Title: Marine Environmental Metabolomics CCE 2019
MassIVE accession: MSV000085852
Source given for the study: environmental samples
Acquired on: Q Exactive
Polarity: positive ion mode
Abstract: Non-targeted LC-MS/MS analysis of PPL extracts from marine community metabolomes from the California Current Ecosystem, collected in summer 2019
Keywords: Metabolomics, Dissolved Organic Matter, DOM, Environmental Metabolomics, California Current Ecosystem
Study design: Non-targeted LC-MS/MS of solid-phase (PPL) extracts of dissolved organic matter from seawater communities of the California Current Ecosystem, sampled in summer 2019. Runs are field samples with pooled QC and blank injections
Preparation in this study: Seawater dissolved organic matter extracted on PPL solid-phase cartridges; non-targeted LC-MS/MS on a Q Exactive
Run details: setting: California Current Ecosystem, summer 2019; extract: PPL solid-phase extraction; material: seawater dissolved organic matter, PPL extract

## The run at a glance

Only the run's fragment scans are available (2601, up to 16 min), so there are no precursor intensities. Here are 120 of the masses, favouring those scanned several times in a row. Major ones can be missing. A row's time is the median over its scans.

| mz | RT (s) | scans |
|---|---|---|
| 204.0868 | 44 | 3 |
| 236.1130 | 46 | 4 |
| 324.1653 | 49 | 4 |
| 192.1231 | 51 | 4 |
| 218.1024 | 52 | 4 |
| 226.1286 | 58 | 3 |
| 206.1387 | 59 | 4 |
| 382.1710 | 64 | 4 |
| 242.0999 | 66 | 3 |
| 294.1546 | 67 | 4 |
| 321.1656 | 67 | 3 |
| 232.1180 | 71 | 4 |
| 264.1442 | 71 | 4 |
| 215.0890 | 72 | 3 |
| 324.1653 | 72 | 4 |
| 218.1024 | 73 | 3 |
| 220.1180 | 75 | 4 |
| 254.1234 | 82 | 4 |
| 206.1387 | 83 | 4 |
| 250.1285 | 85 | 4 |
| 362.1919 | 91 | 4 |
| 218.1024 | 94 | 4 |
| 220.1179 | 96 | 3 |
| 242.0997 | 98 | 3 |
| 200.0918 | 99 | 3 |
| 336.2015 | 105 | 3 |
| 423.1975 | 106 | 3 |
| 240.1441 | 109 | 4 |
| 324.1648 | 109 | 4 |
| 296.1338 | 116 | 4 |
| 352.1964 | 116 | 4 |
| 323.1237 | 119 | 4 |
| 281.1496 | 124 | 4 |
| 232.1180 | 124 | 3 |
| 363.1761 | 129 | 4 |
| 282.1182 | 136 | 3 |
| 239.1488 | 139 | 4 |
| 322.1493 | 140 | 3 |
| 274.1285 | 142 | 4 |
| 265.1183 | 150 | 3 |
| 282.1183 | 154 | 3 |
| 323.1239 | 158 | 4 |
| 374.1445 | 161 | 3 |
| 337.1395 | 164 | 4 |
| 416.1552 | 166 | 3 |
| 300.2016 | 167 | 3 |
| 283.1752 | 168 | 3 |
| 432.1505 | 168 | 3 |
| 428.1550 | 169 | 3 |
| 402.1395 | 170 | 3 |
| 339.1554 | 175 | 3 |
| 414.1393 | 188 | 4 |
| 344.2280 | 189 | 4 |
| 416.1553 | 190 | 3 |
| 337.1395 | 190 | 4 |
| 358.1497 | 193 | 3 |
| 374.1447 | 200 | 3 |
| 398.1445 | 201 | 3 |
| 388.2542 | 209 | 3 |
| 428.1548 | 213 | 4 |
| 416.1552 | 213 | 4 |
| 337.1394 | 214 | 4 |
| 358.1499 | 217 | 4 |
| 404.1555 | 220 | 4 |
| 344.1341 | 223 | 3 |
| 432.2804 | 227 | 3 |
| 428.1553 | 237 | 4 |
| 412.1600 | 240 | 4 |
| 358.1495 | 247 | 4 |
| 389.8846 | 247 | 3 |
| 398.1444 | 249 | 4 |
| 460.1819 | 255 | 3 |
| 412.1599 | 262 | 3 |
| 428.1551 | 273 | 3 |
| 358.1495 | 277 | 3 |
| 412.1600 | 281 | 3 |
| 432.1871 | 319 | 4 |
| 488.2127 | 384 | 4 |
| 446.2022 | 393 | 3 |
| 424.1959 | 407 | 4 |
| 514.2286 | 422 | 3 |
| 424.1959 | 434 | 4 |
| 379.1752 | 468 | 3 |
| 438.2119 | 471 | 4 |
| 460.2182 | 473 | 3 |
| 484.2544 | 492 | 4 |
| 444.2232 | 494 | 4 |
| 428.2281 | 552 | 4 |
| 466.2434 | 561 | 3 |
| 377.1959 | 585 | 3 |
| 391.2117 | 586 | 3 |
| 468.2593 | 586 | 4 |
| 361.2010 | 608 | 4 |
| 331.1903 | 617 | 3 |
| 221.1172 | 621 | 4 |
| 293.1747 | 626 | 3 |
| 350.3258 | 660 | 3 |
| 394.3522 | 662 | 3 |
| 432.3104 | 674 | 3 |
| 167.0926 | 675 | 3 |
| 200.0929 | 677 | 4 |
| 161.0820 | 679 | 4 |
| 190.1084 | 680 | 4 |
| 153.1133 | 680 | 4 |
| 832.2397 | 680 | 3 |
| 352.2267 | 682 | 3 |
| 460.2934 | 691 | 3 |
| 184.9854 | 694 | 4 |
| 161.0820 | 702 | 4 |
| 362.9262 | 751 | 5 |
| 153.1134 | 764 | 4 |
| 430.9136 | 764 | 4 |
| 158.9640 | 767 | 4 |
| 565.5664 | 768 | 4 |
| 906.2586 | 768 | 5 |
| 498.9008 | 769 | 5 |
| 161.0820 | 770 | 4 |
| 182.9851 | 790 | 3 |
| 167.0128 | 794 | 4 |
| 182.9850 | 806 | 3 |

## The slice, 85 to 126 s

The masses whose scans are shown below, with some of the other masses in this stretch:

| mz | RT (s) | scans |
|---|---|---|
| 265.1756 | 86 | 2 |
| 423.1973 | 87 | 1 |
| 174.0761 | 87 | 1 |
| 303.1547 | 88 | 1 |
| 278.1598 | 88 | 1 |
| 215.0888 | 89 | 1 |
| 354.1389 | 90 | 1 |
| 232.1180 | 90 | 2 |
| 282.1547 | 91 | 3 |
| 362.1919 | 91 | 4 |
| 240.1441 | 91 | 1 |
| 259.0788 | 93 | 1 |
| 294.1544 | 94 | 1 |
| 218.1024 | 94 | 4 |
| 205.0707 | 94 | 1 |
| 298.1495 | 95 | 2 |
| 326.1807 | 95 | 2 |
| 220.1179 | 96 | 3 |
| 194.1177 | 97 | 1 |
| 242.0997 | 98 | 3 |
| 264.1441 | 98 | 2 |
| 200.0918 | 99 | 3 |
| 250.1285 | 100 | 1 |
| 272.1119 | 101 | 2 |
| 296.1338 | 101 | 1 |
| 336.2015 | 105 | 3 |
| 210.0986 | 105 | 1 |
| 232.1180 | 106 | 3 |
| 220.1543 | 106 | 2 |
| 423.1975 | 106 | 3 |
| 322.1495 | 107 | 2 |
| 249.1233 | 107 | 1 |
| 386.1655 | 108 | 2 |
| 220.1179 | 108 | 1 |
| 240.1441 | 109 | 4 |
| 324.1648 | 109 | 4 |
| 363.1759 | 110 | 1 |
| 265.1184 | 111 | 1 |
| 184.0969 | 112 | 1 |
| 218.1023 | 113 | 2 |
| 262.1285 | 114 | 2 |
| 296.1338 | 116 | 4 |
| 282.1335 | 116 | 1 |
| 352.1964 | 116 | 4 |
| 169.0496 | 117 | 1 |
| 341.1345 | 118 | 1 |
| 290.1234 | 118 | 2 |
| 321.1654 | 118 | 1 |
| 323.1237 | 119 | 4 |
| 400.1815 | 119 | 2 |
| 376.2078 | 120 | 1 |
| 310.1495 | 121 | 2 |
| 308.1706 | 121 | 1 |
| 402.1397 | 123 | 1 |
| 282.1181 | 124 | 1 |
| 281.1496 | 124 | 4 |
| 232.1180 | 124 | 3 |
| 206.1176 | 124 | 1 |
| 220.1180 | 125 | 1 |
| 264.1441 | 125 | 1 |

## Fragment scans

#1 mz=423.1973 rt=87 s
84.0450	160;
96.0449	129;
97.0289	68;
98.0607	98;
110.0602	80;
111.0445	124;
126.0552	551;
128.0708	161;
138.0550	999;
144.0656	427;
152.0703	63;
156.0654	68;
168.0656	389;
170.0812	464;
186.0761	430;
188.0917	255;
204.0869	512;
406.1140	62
C17H31N2O10+; most likely C17H30N2O10 as [M+H]+. No structure assigned. Class: Organooxygen compounds.
Assigned peaks: 204.0869: C8H14NO5+ | 188.0917: C8H14NO4+ | 186.0761: C8H12NO4+ | 170.0812: C8H12NO3+ | 168.0656: C8H10NO3+ | 156.0654: C7H10NO3+ | 152.0703: C8H10NO2+ | 144.0656: C6H10NO3+ | 138.0550: C7H8NO2+ | 128.0708: C6H10NO2+ | 126.0552: C6H8NO2+ | 111.0445: C6H7O2+ | 110.0602: C6H8NO+ | 98.0607: C5H8NO+ | 97.0289: C5H5O2+ | 96.0449: C5H6NO+ | 84.0450: C4H6NO+

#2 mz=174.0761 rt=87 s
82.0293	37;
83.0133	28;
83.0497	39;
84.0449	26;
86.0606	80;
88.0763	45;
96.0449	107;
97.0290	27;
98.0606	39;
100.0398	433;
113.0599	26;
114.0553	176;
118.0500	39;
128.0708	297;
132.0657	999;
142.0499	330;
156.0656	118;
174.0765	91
C7H12NO4+; most likely C7H11NO4 as [M+H]+. No structure assigned.
Assigned peaks: 174.0765: precursor | 156.0656: C7H10NO3+ (H2O lost) | 142.0499: C6H8NO3+ (CH4O lost) | 132.0657: C5H10NO3+ (C2H2O lost) | 128.0708: C6H10NO2+ (CH2O2 lost) | 114.0553: C5H8NO2+ (C2H4O2 lost) | 100.0398: C4H6NO2+ (C3H6O2 lost) | 96.0449: C5H6NO+ (C2H6O3 lost) | 88.0763: C4H10NO+ (C3H2O3 lost) | 86.0606: C4H8NO+ (C3H4O3 lost)

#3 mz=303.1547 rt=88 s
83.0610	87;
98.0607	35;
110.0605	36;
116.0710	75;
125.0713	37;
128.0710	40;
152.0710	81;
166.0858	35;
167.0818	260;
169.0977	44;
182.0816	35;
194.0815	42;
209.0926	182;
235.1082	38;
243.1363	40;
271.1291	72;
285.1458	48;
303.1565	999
Tentative composition C13H23N2O6+.
Assigned peaks: 303.1565: precursor | 285.1458: C13H21N2O5+ (H2O lost) | 271.1291: C12H19N2O5+ (CH4O lost) | 235.1082: C12H15N2O3+ | 209.0926: C10H13N2O3+ | 194.0815: C10H12NO3+ | 182.0816: C9H12NO3+ | 169.0977: C8H13N2O2+ | 167.0818: C8H11N2O2+ | 166.0858: C9H12NO2+ | 152.0710: C8H10NO2+ | 128.0710: C6H10NO2+ | 125.0713: C6H9N2O+ | 116.0710: C5H10NO2+ | 110.0605: C6H8NO+ | 98.0607: C5H8NO+ | 83.0610: C4H7N2+

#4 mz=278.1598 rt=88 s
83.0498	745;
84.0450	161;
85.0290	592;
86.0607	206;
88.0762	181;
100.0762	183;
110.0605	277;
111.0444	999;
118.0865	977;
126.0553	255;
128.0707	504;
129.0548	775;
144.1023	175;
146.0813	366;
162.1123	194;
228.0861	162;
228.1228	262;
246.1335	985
[M+H]+ of CAR 5:0;O2, C12H23NO6 (rule-based lipid annotation).
Assigned peaks: 246.1335: C11H20NO5+ (CH4O lost) | 228.1228: C11H18NO4+ | 162.1123: C7H16NO3+ | 146.0813: C6H12NO3+ | 144.1023: C7H14NO2+ | 129.0548: C6H9O3+ | 128.0707: C6H10NO2+ | 126.0553: C6H8NO2+ | 118.0865: C5H12NO2+ | 111.0444: C6H7O2+ | 110.0605: C6H8NO+ | 100.0762: C5H10NO+ | 88.0762: C4H10NO+ | 86.0607: C4H8NO+ | 85.0290: C4H5O2+ | 84.0450: C4H6NO+ | 83.0498: C5H7O+

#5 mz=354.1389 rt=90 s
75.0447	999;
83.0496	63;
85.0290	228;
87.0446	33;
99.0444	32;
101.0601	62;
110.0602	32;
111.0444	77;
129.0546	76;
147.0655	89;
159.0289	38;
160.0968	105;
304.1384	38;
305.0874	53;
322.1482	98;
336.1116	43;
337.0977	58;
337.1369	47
Tentatively COC1OC(C)C(O)C(O)C1OC1OC(C(=O)O)=CC(O)C1O or a related isomer (C13H20O10, [M+NH4]+).
Assigned peaks: 305.0874: C12H17O9+ | 160.0968: C7H14NO3+ | 147.0655: C6H11O4+ | 129.0546: C6H9O3+ | 111.0444: C6H7O2+ | 101.0601: C5H9O2+ | 85.0290: C4H5O2+ | 83.0496: C5H7O+ | 75.0447: C3H7O2+

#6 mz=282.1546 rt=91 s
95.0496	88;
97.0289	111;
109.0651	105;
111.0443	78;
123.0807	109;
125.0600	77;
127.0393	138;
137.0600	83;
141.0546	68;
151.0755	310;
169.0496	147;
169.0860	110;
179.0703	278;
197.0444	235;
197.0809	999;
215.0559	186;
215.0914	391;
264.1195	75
Tentative composition C11H24NO7+.
Assigned peaks: 215.0914: C10H15O5+ | 197.0809: C10H13O4+ | 179.0703: C10H11O3+ | 169.0860: C9H13O3+ | 169.0496: C8H9O4+ | 151.0755: C9H11O2+ | 141.0546: C7H9O3+ | 137.0600: C8H9O2+ | 127.0393: C6H7O3+ | 125.0600: C7H9O2+ | 123.0807: C8H11O+ | 111.0443: C6H7O2+ | 109.0651: C7H9O+ | 97.0289: C5H5O2+ | 95.0496: C6H7O+

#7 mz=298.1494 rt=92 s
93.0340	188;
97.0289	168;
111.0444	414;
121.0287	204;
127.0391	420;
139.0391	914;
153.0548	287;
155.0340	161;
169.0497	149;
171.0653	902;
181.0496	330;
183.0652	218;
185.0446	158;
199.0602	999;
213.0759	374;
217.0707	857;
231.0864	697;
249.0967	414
C11H24NO8+; most likely C11H20O8 as [M+NH4]+. No structure assigned.
Assigned peaks: 249.0967: C10H17O7+ | 231.0864: C10H15O6+ | 217.0707: C9H13O6+ | 213.0759: C10H13O5+ | 199.0602: C9H11O5+ | 185.0446: C8H9O5+ | 183.0652: C9H11O4+ | 181.0496: C9H9O4+ | 171.0653: C8H11O4+ | 169.0497: C8H9O4+ | 155.0340: C7H7O4+ | 153.0548: C8H9O3+ | 139.0391: C7H7O3+ | 127.0391: C6H7O3+ | 121.0287: C7H5O2+ | 111.0444: C6H7O2+ | 97.0289: C5H5O2+ | 93.0340: C6H5O+

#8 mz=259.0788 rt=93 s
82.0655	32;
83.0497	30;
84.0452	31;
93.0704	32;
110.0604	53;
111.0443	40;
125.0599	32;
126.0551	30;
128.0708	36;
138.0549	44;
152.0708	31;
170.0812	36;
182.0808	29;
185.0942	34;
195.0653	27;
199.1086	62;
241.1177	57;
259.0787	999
The ion is C9H16NaO7+. Another ion of the same compound would help confirm this.

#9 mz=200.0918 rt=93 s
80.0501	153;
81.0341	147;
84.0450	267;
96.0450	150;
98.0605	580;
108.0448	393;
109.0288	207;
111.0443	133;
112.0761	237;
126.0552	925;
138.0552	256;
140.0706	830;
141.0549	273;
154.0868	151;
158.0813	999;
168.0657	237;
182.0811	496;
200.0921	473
The ion is C9H14NO4+.
Assigned peaks: 200.0921: precursor | 182.0811: C9H12NO3+ (H2O lost) | 168.0657: C8H10NO3+ (CH4O lost) | 158.0813: C7H12NO3+ (C2H2O lost) | 154.0868: C8H12NO2+ (CH2O2 lost) | 141.0549: C7H9O3+ (C2H5NO lost) | 140.0706: C7H10NO2+ (C2H4O2 lost) | 138.0552: C7H8NO2+ (C2H6O2 lost) | 126.0552: C6H8NO2+ (C3H6O2 lost) | 112.0761: C6H10NO+ (C3H4O3 lost) | 111.0443: C6H7O2+ (C3H7NO2 lost) | 109.0288: C6H5O2+ (C3H9NO2 lost) | 108.0448: C6H6NO+ (C3H8O3 lost) | 98.0605: C5H8NO+ | 96.0450: C5H6NO+ | 84.0450: C4H6NO+ | 81.0341: C5H5O+ | 80.0501: C5H6N+

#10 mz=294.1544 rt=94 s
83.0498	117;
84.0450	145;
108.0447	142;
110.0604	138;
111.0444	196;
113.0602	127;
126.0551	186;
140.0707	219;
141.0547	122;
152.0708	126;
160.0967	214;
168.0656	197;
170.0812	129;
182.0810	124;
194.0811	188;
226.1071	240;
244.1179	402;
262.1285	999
C12H24NO7+; most likely C12H23NO7 as [M+H]+. No structure assigned. Class: Organooxygen compounds.
Assigned peaks: 262.1285: C11H20NO6+ (CH4O lost) | 244.1179: C11H18NO5+ | 226.1071: C11H16NO4+ | 194.0811: C10H12NO3+ | 182.0810: C9H12NO3+ | 160.0967: C7H14NO3+ | 152.0708: C8H10NO2+ | 141.0547: C7H9O3+ | 140.0707: C7H10NO2+ | 126.0551: C6H8NO2+ | 113.0602: C6H9O2+ | 111.0444: C6H7O2+ | 110.0604: C6H8NO+ | 108.0447: C6H6NO+ | 84.0450: C4H6NO+ | 83.0498: C5H7O+

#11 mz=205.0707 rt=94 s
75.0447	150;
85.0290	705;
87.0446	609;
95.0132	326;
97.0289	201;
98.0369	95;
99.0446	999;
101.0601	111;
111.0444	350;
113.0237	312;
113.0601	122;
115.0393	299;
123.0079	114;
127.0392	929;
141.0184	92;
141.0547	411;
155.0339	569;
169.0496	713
The ion is C8H13O6+.
Assigned peaks: 169.0496: C8H9O4+ (2 H2O lost) | 155.0339: C7H7O4+ | 141.0547: C7H9O3+ (CH2O2 + H2O lost) | 141.0184: C6H5O4+ | 127.0392: C6H7O3+ (C2H6O3 lost) | 115.0393: C5H7O3+ (C3H6O3 lost) | 113.0601: C6H9O2+ (C2H4O4 lost) | 113.0237: C5H5O3+ (C3H8O3 lost) | 111.0444: C6H7O2+ (C2H6O4 lost) | 101.0601: C5H9O2+ | 99.0446: C5H7O2+ | 97.0289: C5H5O2+ | 95.0132: C5H3O2+ | 87.0446: C4H7O2+ | 85.0290: C4H5O2+ | 75.0447: C3H7O2+

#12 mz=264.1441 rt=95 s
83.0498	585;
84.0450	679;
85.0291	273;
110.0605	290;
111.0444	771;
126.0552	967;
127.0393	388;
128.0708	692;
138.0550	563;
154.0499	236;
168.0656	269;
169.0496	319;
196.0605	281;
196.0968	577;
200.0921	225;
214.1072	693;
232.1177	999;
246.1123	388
C11H22NO6+; most likely C11H21NO6 as [M+H]+. No structure assigned. Class: Organooxygen compounds.
Assigned peaks: 232.1177: C10H18NO5+ (CH4O lost) | 214.1072: C10H16NO4+ | 200.0921: C9H14NO4+ | 196.0968: C10H14NO3+ | 169.0496: C8H9O4+ | 168.0656: C8H10NO3+ | 138.0550: C7H8NO2+ | 128.0708: C6H10NO2+ | 127.0393: C6H7O3+ | 126.0552: C6H8NO2+ | 111.0444: C6H7O2+ | 110.0605: C6H8NO+ | 85.0291: C4H5O2+ | 84.0450: C4H6NO+ | 83.0498: C5H7O+

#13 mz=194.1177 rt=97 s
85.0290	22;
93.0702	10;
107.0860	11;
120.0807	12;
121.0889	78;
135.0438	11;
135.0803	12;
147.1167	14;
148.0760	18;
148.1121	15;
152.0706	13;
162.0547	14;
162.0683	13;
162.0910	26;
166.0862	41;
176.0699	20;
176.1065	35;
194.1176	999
The ion is C11H16NO2+.
Assigned peaks: 194.1176: precursor | 176.1065: C11H14NO+ (H2O lost) | 166.0862: C9H12NO2+ (C2H4 lost) | 162.0910: C10H12NO+ (CH4O lost) | 162.0683: C10H10O2+• | 152.0706: C8H10NO2+ (C3H6 lost) | 148.1121: C10H14N+ (CH2O2 lost) | 148.0760: C9H10NO+ (C2H6O lost) | 135.0803: C9H11O+ (C2H5NO lost) | 135.0438: C8H7O2+ (C3H9N lost) | 121.0889: C8H11N+• | 120.0807: C8H10N+ (C3H6O2 lost) | 107.0860: C8H11+ (C3H5NO2 lost) | 93.0702: C7H9+ | 85.0290: C4H5O2+

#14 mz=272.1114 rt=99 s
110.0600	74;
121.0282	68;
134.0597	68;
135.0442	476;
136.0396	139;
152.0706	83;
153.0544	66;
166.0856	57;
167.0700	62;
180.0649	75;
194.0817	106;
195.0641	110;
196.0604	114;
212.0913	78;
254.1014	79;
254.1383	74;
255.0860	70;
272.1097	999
Precursor loses NH3 to 255.0860, H2O to 254.1014, C2H4O2 to 212.0913, C6H10O5 to 110.0600. Low-mass fragments fit 110.0600 C6H8NO+.

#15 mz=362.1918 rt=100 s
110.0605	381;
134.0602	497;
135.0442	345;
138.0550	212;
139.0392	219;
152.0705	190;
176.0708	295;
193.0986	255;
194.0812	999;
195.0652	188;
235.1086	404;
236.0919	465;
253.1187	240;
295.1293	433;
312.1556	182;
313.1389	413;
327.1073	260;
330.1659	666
Tentative formulas, best first: C15H28N3O7+ 0.88. Under C15H28N3O7+: assigned product ions: 330.1659 C14H24N3O6+, 312.1556 C14H22N3O5+, 295.1293 C14H19N2O5+, 253.1187 C12H17N2O4+, 236.0919 C12H14NO4+, 235.1086 C12H15N2O3+, 195.0652 C10H11O4+, 194.0812 C10H12NO3+, 193.0986 C10H13N2O2+, 176.0708 C10H10NO2+, 152.0705 C8H10NO2+, 139.0392 C7H7O3+, 138.0550 C7H8NO2+, 135.0442 C8H7O2+, 134.0602 C8H8NO+, 110.0605 C6H8NO+. Precursor loses CH4O to 330.1659.

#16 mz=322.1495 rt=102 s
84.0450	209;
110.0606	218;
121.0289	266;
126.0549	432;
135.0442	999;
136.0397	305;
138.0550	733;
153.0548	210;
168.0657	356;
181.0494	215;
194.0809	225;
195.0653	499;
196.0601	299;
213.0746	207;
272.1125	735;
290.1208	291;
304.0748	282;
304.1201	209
C13H24NO8+; most likely C13H23NO8 as [M+H]+. No structure assigned. Class: Organooxygen compounds.
Assigned peaks: 272.1125: C12H18NO6+ | 195.0653: C10H11O4+ | 194.0809: C10H12NO3+ | 168.0657: C8H10NO3+ | 153.0548: C8H9O3+ | 138.0550: C7H8NO2+ | 136.0397: C7H6NO2+ | 135.0442: C8H7O2+ | 126.0549: C6H8NO2+ | 121.0289: C7H5O2+ | 110.0606: C6H8NO+ | 84.0450: C4H6NO+

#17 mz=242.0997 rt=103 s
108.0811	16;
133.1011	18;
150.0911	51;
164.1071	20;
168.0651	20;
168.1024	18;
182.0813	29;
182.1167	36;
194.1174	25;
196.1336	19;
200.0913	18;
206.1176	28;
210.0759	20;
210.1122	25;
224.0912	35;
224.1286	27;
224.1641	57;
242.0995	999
The ion is C9H17NNaO5+. Another ion of the same compound would help confirm this.

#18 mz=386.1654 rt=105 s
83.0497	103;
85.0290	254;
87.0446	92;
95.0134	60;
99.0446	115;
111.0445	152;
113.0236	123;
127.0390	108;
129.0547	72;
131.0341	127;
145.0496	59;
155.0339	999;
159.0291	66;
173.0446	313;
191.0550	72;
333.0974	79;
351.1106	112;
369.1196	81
C14H28NO11+; most likely C14H24O11 as [M+NH4]+. No structure assigned. Class: Organooxygen compounds.
Assigned peaks: 191.0550: C7H11O6+ | 173.0446: C7H9O5+ | 159.0291: C6H7O5+ | 155.0339: C7H7O4+ | 145.0496: C6H9O4+ | 131.0341: C5H7O4+ | 129.0547: C6H9O3+ | 127.0390: C6H7O3+ | 113.0236: C5H5O3+ | 111.0445: C6H7O2+ | 99.0446: C5H7O2+ | 95.0134: C5H3O2+ | 87.0446: C4H7O2+ | 85.0290: C4H5O2+ | 83.0497: C5H7O+

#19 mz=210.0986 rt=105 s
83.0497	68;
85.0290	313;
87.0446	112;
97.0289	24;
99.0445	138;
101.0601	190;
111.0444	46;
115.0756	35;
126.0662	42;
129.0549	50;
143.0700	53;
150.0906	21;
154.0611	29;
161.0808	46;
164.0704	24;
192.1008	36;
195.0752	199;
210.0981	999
C8H12N5O2+; most likely C8H11N5O2 as [M+H]+. No structure assigned.
Assigned peaks: 210.0981: precursor | 195.0752: C7H9N5O2+• | 154.0611: C6H8N3O2+ (C2H4N2 lost) | 126.0662: C5H8N3O+ (C3H4N2O lost) | 101.0601: C5H9O2+ | 99.0445: C5H7O2+ | 97.0289: C5H5O2+ | 87.0446: C4H7O2+ | 85.0290: C4H5O2+ | 83.0497: C5H7O+

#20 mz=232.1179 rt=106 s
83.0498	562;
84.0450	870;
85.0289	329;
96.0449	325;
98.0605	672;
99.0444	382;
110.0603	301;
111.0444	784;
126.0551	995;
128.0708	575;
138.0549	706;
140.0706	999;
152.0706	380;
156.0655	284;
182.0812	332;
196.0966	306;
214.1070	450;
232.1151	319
The ion is C10H18NO5+.
Assigned peaks: 214.1070: C10H16NO4+ (H2O lost) | 196.0966: C10H14NO3+ (2 H2O lost) | 182.0812: C9H12NO3+ | 156.0655: C7H10NO3+ (C3H8O2 lost) | 152.0706: C8H10NO2+ | 140.0706: C7H10NO2+ (C3H8O3 lost) | 138.0549: C7H8NO2+ | 128.0708: C6H10NO2+ | 126.0551: C6H8NO2+ | 111.0444: C6H7O2+ | 110.0603: C6H8NO+ | 99.0444: C5H7O2+ | 98.0605: C5H8NO+ | 96.0449: C5H6NO+ | 85.0289: C4H5O2+ | 84.0450: C4H6NO+ | 83.0498: C5H7O+

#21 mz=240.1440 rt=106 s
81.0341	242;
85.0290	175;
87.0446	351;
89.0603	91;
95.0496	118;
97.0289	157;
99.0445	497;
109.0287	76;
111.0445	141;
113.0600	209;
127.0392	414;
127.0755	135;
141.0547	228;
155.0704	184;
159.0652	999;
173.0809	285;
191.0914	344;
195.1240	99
C9H22NO6+; most likely C9H18O6 as [M+NH4]+. No structure assigned.
Assigned peaks: 195.1240: C8H19O5+ (CH3NO lost) | 191.0914: C8H15O5+ | 173.0809: C8H13O4+ | 159.0652: C7H11O4+ | 155.0704: C8H11O3+ | 141.0547: C7H9O3+ | 127.0755: C7H11O2+ | 127.0392: C6H7O3+ | 113.0600: C6H9O2+ | 111.0445: C6H7O2+ | 109.0287: C6H5O2+ | 99.0445: C5H7O2+ | 97.0289: C5H5O2+ | 95.0496: C6H7O+ | 89.0603: C4H9O2+ | 87.0446: C4H7O2+ | 85.0290: C4H5O2+ | 81.0341: C5H5O+

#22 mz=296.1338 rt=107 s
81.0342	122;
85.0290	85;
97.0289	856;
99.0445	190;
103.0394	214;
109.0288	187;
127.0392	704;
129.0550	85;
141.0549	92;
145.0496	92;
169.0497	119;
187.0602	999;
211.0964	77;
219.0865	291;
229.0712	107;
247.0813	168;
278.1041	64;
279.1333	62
C11H22NO8+; most likely C11H18O8 as [M+NH4]+. No structure assigned.
Assigned peaks: 247.0813: C10H15O7+ | 229.0712: C10H13O6+ | 219.0865: C9H15O6+ (C2H7NO2 lost) | 187.0602: C8H11O5+ | 169.0497: C8H9O4+ | 145.0496: C6H9O4+ | 141.0549: C7H9O3+ | 129.0550: C6H9O3+ | 127.0392: C6H7O3+ | 109.0288: C6H5O2+ | 103.0394: C4H7O3+ | 99.0445: C5H7O2+ | 97.0289: C5H5O2+ | 85.0290: C4H5O2+ | 81.0342: C5H5O+

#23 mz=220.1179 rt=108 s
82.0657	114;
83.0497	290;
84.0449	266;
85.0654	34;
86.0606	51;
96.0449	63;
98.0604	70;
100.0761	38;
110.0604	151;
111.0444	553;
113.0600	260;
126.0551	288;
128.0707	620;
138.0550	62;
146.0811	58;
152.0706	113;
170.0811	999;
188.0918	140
The ion is C9H18NO5+. Class: Organooxygen compounds.
Assigned peaks: 188.0918: C8H14NO4+ (CH4O lost) | 170.0811: C8H12NO3+ | 152.0706: C8H10NO2+ | 146.0811: C6H12NO3+ (C3H6O2 lost) | 138.0550: C7H8NO2+ | 128.0707: C6H10NO2+ (C3H8O3 lost) | 126.0551: C6H8NO2+ | 113.0600: C6H9O2+ | 111.0444: C6H7O2+ | 110.0604: C6H8NO+ | 98.0604: C5H8NO+ | 96.0449: C5H6NO+ | 86.0606: C4H8NO+ | 84.0449: C4H6NO+ | 83.0497: C5H7O+ | 82.0657: C5H8N+

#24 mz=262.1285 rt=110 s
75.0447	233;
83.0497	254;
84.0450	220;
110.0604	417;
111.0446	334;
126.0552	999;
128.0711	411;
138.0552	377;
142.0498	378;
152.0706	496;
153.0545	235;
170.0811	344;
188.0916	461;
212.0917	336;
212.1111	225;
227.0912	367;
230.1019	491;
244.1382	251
The ion is C11H20NO6+.
Assigned peaks: 227.0912: C11H15O5+ (H2O + NH3 lost) | 212.0917: C10H14NO4+ | 188.0916: C8H14NO4+ (C3H6O2 lost) | 170.0811: C8H12NO3+ (C3H8O3 lost) | 153.0545: C8H9O3+ | 152.0706: C8H10NO2+ | 142.0498: C6H8NO3+ | 138.0552: C7H8NO2+ | 128.0711: C6H10NO2+ | 126.0552: C6H8NO2+ | 111.0446: C6H7O2+ | 110.0604: C6H8NO+ | 84.0450: C4H6NO+ | 83.0497: C5H7O+ | 75.0447: C3H7O2+

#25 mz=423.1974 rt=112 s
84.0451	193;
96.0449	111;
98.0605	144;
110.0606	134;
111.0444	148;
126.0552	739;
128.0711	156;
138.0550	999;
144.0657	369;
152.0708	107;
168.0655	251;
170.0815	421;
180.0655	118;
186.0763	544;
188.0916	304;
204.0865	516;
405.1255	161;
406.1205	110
C17H31N2O10+; most likely C17H30N2O10 as [M+H]+. No structure assigned. Class: Organooxygen compounds.
Assigned peaks: 204.0865: C8H14NO5+ | 188.0916: C8H14NO4+ | 186.0763: C8H12NO4+ | 180.0655: C9H10NO3+ | 170.0815: C8H12NO3+ | 168.0655: C8H10NO3+ | 152.0708: C8H10NO2+ | 144.0657: C6H10NO3+ | 138.0550: C7H8NO2+ | 128.0711: C6H10NO2+ | 126.0552: C6H8NO2+ | 111.0444: C6H7O2+ | 110.0606: C6H8NO+ | 98.0605: C5H8NO+ | 96.0449: C5H6NO+ | 84.0451: C4H6NO+

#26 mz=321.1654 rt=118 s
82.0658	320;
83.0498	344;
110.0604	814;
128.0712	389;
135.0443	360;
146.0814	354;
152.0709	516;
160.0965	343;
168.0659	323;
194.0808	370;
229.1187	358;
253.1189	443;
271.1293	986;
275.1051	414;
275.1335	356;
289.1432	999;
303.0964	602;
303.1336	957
Tentative composition C13H25N2O7+. This spectrum alone may not be enough to confirm it.
Assigned peaks: 271.1293: C12H19N2O5+ | 253.1189: C12H17N2O4+ | 229.1187: C10H17N2O4+ (C3H8O3 lost) | 194.0808: C10H12NO3+ | 168.0659: C8H10NO3+ | 160.0965: C7H14NO3+ | 152.0709: C8H10NO2+ | 146.0814: C6H12NO3+ | 135.0443: C8H7O2+ | 128.0712: C6H10NO2+ | 110.0604: C6H8NO+ | 83.0498: C5H7O+ | 82.0658: C5H8N+

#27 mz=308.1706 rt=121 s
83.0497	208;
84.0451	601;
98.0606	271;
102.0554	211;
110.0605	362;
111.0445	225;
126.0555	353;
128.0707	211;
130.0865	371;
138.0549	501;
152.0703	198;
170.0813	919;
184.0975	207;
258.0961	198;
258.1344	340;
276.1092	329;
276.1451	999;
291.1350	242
Tentative formulas, best first: C13H26NO7+ 0.33. Precursor loses CH4O to 276.1451. Low-mass fragments fit 130.0865 C6H12NO2+, 128.0707 C6H10NO2+, 102.0554 C4H8NO2+, 98.0606 C5H8NO+, 84.0451 C4H6NO+, 83.0497 C5H7O+. Commonly read as 84.0451 (glutamate or glutamine fragment), though other structures fit.

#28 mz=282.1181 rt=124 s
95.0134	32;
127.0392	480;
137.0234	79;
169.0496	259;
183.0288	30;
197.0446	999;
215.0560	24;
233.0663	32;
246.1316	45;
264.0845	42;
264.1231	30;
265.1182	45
C10H20NO8+; most likely C10H16O8 as [M+NH4]+. No structure assigned.
Assigned peaks: 197.0446: C9H9O5+ | 169.0496: C8H9O4+ | 137.0234: C7H5O3+ | 127.0392: C6H7O3+

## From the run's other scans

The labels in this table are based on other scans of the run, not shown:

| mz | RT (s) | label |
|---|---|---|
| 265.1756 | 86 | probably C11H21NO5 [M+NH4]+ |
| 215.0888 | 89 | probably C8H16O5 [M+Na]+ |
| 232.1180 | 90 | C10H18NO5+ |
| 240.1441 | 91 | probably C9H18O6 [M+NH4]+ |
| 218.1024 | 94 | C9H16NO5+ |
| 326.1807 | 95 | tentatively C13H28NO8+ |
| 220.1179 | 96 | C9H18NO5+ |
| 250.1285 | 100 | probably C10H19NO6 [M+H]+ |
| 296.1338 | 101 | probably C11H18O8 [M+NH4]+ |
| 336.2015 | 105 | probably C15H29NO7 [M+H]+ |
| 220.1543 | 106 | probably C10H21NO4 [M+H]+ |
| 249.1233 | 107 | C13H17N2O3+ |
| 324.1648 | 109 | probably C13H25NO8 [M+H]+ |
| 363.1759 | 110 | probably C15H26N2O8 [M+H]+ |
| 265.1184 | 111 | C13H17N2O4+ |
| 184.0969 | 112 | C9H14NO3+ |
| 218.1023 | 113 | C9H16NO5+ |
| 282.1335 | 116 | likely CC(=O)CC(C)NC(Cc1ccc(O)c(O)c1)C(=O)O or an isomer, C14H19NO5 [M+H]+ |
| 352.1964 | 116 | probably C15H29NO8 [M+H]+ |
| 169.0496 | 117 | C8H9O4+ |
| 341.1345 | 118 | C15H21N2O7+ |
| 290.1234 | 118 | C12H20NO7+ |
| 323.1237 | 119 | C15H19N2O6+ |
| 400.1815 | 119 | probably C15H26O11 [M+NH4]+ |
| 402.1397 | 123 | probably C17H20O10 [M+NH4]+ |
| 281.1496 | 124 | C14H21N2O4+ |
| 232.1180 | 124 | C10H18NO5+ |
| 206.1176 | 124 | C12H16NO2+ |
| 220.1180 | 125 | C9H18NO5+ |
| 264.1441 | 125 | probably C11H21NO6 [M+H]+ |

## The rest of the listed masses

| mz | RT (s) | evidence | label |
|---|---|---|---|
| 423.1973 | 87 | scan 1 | probably C17H30N2O10 [M+H]+ |
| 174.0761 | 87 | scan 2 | probably C7H11NO4 [M+H]+ |
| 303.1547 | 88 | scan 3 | tentatively C13H23N2O6+ |
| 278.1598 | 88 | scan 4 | CAR 5:0;O2, C12H23NO6 [M+H]+ |
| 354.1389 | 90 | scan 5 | tentatively COC1OC(C)C(O)C(O)C1OC1OC(C(=O)O)=CC(O)C1O or an isomer, C13H20O10 [M+NH4]+ |
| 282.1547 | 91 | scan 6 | tentatively C11H24NO7+ |
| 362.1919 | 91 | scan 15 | unknown |
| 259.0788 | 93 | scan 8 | probably C9H16NaO7+ |
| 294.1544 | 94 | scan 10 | probably C12H23NO7 [M+H]+ |
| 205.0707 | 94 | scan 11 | C8H13O6+ |
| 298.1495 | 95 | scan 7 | probably C11H20O8 [M+NH4]+ |
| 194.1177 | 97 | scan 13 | C11H16NO2+ |
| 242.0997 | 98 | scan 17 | probably C9H17NNaO5+ |
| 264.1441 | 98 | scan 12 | probably C11H21NO6 [M+H]+ |
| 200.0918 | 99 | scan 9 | C9H14NO4+ |
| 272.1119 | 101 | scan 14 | unknown |
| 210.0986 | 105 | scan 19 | probably C8H11N5O2 [M+H]+ |
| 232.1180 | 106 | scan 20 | C10H18NO5+ |
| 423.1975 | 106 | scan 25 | probably C17H30N2O10 [M+H]+ |
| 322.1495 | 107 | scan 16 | probably C13H23NO8 [M+H]+ |
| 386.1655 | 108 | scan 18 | probably C14H24O11 [M+NH4]+ |
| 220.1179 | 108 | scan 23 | C9H18NO5+ |
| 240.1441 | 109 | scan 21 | probably C9H18O6 [M+NH4]+ |
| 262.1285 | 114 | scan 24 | C11H20NO6+ |
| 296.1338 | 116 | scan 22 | probably C11H18O8 [M+NH4]+ |
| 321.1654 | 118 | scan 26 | tentatively C13H25N2O7+ |
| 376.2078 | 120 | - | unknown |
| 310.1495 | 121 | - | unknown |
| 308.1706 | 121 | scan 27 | unknown |
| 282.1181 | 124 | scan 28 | probably C10H16O8 [M+NH4]+ |